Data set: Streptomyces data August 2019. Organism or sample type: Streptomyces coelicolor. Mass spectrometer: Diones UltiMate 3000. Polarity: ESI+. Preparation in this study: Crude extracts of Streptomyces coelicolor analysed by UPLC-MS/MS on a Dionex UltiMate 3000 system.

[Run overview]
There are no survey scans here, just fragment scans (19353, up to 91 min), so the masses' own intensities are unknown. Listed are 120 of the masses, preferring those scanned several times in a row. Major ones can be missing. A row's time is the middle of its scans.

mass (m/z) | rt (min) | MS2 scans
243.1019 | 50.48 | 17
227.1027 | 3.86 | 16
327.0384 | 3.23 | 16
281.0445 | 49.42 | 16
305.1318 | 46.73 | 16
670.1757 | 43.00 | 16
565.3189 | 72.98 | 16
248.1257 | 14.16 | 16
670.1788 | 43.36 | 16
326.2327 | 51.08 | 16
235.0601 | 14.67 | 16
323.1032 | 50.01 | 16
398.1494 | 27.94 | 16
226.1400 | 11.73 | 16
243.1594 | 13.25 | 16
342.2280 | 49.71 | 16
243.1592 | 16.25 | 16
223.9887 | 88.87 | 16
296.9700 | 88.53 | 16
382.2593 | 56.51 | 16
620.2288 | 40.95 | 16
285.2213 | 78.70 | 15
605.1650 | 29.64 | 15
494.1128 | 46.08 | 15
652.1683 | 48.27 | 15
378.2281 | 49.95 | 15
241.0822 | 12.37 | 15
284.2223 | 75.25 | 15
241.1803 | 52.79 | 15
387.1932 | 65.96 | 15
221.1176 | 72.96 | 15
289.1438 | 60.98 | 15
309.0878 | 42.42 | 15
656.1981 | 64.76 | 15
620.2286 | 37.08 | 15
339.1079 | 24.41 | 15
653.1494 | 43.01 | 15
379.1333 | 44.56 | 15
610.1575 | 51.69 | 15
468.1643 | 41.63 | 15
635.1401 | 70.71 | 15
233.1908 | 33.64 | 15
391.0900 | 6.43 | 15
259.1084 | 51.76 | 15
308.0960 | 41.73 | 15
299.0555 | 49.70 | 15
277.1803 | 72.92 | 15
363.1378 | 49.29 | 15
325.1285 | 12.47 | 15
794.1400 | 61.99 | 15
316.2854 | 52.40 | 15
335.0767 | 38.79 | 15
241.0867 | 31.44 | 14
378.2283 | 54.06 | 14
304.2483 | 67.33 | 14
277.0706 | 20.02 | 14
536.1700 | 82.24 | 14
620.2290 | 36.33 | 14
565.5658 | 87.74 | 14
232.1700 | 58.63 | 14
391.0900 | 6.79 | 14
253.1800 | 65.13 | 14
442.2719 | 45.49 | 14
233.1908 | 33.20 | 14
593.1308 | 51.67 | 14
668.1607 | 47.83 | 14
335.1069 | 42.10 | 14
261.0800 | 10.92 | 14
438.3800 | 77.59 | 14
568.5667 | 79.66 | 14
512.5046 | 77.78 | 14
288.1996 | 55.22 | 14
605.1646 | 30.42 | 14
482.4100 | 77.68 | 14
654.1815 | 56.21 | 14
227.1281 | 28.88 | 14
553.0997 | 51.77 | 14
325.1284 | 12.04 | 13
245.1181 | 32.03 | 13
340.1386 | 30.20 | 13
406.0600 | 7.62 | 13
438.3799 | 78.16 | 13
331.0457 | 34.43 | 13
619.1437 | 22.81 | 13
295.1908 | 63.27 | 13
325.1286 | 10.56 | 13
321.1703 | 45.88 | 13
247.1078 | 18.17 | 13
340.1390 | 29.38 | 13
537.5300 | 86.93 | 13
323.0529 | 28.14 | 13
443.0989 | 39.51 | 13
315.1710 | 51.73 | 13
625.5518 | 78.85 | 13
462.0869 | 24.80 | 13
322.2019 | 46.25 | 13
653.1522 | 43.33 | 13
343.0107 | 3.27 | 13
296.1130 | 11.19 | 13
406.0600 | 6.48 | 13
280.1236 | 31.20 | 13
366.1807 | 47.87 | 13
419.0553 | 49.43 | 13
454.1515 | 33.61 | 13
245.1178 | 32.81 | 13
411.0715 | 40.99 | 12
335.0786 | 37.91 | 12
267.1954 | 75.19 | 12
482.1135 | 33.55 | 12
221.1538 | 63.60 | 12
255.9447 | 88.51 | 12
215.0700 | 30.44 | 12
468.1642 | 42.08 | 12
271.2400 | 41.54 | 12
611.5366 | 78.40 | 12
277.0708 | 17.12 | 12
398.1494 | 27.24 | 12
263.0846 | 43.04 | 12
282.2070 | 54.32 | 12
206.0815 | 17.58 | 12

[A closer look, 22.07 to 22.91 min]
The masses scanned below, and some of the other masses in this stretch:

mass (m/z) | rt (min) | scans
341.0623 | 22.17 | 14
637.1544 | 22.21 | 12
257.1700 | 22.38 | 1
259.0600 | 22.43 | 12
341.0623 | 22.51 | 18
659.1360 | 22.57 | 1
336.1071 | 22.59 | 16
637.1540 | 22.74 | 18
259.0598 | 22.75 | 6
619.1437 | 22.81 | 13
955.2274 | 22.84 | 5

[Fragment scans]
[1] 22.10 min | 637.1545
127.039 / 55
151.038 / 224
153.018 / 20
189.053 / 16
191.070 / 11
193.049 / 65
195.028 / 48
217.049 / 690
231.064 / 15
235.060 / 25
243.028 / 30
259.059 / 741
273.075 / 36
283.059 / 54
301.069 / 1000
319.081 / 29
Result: Assigned ions: 301.069 C16H13O6+, 259.059 C14H11O5+, 217.049 C12H9O4+, 151.038 C8H7O3+. Best ion formula, uncertain: C32H29O14+.

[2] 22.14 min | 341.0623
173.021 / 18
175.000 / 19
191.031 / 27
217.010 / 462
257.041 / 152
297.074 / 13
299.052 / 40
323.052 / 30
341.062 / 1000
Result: [M+Na]+ of C16H14O7; best candidate, uncertain: SEK-4b, Cc1cc(O)cc2c1C(=O)CC(O)(Cc1cc(O)cc(=O)o1)O2.
Candidates for C16H14O7 [M+Na]+, with the chance of each: SEK-4b, Cc1cc(O)cc2c1C(=O)CC(O)(Cc1cc(O)cc(=O)o1)O2, p=0.67 | something else, p=0.33

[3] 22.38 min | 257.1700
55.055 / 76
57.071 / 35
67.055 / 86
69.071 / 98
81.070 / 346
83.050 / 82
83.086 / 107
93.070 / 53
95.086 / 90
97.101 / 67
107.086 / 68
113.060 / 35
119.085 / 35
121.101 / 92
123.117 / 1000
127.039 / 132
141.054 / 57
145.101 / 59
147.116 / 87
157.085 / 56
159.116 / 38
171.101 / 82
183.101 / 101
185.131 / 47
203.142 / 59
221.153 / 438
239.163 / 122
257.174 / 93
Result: Low-mass fragments fit 123.117 C9H15+, 121.101 C9H13+, 83.086 C6H11+, 81.070 C6H9+, 69.071 C5H9+.

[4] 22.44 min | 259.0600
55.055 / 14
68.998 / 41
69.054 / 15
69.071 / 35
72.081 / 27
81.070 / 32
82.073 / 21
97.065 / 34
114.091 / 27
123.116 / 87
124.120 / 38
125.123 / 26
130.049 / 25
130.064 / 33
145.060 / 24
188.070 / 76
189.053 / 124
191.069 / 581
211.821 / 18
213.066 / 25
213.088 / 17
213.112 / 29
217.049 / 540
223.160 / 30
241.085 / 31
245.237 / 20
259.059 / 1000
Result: Ion formula C14H11O5+; adduct and structure open. May be an in-source fragment.

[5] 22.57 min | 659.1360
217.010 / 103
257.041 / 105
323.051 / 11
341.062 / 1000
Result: Best ion formula, uncertain: C32H28NaO14+.

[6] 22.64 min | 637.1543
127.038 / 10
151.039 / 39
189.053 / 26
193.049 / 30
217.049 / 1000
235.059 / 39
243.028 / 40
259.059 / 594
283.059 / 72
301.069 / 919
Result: Best ion formula, uncertain: C32H29O14+.

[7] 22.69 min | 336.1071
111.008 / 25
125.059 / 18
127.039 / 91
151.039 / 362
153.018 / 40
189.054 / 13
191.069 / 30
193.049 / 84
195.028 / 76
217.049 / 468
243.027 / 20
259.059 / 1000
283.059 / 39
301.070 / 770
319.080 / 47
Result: Neutral losses: H2O + NH3 to 301.070. Likely SEK-4b, Cc1cc(O)cc2c1C(=O)CC(O)(Cc1cc(O)cc(=O)o1)O2 (C16H14O7, [M+NH4]+). Class: Benzopyrans.
Candidates for C16H14O7 [M+NH4]+, with the chance of each: SEK-4b, Cc1cc(O)cc2c1C(=O)CC(O)(Cc1cc(O)cc(=O)o1)O2, p=0.71 | CC1(O)CC(=O)c2c(Cc3cc(O)cc(=O)o3)cc(O)cc2O1, p=0.04 | something else, p=0.25

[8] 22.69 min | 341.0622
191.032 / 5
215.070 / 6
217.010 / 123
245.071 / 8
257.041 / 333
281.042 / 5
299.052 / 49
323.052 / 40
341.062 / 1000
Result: Neutral losses: H2O to 323.052, C2H2O to 299.052. Peaks explained: 299.052 C14H12NaO6+, 257.041 C12H10NaO5+, 217.010 C9H6NaO5+. [M+Na]+ of C16H14O7; best candidate, uncertain: SEK-4b, Cc1cc(O)cc2c1C(=O)CC(O)(Cc1cc(O)cc(=O)o1)O2.
Candidates for C16H14O7 [M+Na]+, with the chance of each: SEK-4b, Cc1cc(O)cc2c1C(=O)CC(O)(Cc1cc(O)cc(=O)o1)O2, p=0.66 | something else, p=0.34

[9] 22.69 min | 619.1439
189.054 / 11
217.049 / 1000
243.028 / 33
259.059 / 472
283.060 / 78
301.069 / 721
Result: Best ion formula, uncertain: C32H27O13+. This ion alone may not settle the call.

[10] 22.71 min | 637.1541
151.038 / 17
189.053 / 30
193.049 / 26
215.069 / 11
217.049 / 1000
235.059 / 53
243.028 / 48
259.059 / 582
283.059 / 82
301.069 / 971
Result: Best ion formula, uncertain: C32H29O14+.

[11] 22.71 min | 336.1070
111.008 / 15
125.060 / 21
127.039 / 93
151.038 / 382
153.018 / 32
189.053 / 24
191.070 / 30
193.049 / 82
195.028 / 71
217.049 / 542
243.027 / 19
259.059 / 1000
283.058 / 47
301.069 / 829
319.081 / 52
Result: Neutral losses: H2O + NH3 to 301.069. Assigned ions: 301.069 C16H13O6+, 259.059 C14H11O5+, 217.049 C12H9O4+, 193.049 C10H9O4+, 151.038 C8H7O3+, 127.039 C6H7O3+. Likely SEK-4b, Cc1cc(O)cc2c1C(=O)CC(O)(Cc1cc(O)cc(=O)o1)O2 (C16H14O7, [M+NH4]+).
Candidates for C16H14O7 [M+NH4]+, with the chance of each: SEK-4b, Cc1cc(O)cc2c1C(=O)CC(O)(Cc1cc(O)cc(=O)o1)O2, p=0.70 | CC1(O)CC(=O)c2c(Cc3cc(O)cc(=O)o3)cc(O)cc2O1, p=0.04 | something else, p=0.26

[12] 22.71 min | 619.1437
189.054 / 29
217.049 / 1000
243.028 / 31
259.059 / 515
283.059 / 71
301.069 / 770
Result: Best ion formula, uncertain: C32H27O13+. This ion alone may not settle the call.

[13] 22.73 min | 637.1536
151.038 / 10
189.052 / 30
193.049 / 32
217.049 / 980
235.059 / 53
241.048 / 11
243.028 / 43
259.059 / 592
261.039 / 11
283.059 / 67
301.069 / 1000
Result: Peaks explained: 301.069 C16H13O6+, 217.049 C12H9O4+. Best ion formula, uncertain: C32H29O14+.

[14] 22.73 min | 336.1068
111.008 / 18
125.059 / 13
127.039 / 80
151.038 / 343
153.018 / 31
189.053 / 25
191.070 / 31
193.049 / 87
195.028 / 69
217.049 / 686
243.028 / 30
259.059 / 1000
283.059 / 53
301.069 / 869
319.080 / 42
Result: Neutral losses: H2O + NH3 to 301.069. Likely SEK-4b, Cc1cc(O)cc2c1C(=O)CC(O)(Cc1cc(O)cc(=O)o1)O2 (C16H14O7, [M+NH4]+). Class: Benzopyrans.
Candidates for C16H14O7 [M+NH4]+, with the chance of each: SEK-4b, Cc1cc(O)cc2c1C(=O)CC(O)(Cc1cc(O)cc(=O)o1)O2, p=0.70 | CC1(O)CC(=O)c2c(Cc3cc(O)cc(=O)o3)cc(O)cc2O1, p=0.04 | something else, p=0.26

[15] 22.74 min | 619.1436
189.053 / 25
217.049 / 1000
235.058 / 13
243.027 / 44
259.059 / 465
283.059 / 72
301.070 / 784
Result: Tentative formulas, best first: C32H27O13+, score 0.41; C30H28NaO13+, score 0.11.

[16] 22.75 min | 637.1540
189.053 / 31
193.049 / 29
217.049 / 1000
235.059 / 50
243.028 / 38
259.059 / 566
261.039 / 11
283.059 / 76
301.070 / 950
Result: Best ion formula, uncertain: C32H29O14+.

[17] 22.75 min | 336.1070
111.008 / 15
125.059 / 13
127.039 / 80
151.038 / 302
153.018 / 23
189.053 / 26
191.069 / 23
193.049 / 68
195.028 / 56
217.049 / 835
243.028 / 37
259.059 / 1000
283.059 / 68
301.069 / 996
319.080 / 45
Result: Neutral losses: H2O + NH3 to 301.069. [M+NH4]+ of C16H14O7; best candidate, uncertain: SEK-4b, Cc1cc(O)cc2c1C(=O)CC(O)(Cc1cc(O)cc(=O)o1)O2.
Candidates for C16H14O7 [M+NH4]+, with the chance of each: SEK-4b, Cc1cc(O)cc2c1C(=O)CC(O)(Cc1cc(O)cc(=O)o1)O2, p=0.70 | CC1(O)CC(=O)c2c(Cc3cc(O)cc(=O)o3)cc(O)cc2O1, p=0.04 | something else, p=0.26

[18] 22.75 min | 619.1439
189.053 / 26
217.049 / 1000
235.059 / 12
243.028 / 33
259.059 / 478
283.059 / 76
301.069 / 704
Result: Best ion formula, uncertain: C32H27O13+. This ion alone may not settle the call.

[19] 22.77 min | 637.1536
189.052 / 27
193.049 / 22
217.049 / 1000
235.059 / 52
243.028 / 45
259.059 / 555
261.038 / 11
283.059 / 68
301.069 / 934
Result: Assigned ions: 301.069 C16H13O6+, 283.059 C16H11O5+, 259.059 C14H11O5+, 243.028 C13H7O5+, 235.059 C12H11O5+, 217.049 C12H9O4+. Best ion formula, uncertain: C32H29O14+.

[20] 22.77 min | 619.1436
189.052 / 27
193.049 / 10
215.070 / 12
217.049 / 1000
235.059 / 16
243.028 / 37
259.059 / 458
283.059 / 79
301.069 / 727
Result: Tentative formulas, best first: C32H27O13+, score 0.37; C25H32O16P+, score 0.29; C30H28NaO13+, score 0.11.

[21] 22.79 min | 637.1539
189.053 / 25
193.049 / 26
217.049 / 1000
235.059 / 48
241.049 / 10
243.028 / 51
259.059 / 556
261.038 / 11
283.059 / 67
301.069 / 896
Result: Peaks explained: 301.069 C16H13O6+, 283.059 C16H11O5+, 259.059 C14H11O5+, 217.049 C12H9O4+. Best ion formula, uncertain: C32H29O14+.

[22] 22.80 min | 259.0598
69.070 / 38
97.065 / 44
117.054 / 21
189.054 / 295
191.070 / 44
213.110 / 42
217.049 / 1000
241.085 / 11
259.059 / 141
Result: Ion formula C14H11O5+; adduct and structure open. May be an in-source fragment.

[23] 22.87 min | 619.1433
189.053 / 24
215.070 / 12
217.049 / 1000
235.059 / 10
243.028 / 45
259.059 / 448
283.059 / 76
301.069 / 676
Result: Tentative formulas, best first: C25H32O16P+, score 0.46; C32H27O13+, score 0.18; C30H28NaO13+, score 0.14.

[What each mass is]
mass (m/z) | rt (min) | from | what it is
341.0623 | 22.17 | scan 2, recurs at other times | tentatively SEK-4b, C16H14O7 [M+Na]+ (perhaps background, or a peak's tail)
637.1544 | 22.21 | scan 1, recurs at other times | tentatively C32H29O14+ (perhaps background, or a peak's tail)
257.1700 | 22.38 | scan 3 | unknown
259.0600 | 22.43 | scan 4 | C14H11O5+
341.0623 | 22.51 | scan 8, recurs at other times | tentatively SEK-4b, C16H14O7 [M+Na]+ (perhaps background, or a peak's tail)
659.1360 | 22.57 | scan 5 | tentatively C32H28NaO14+
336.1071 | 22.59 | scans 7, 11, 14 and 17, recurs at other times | likely SEK-4b, C16H14O7 [M+NH4]+ (perhaps background, or a peak's tail)
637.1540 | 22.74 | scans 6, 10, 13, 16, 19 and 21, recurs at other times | tentatively C32H29O14+ (perhaps background, or a peak's tail)
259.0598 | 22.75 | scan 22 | C14H11O5+
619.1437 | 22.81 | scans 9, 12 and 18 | tentatively C32H27O13+
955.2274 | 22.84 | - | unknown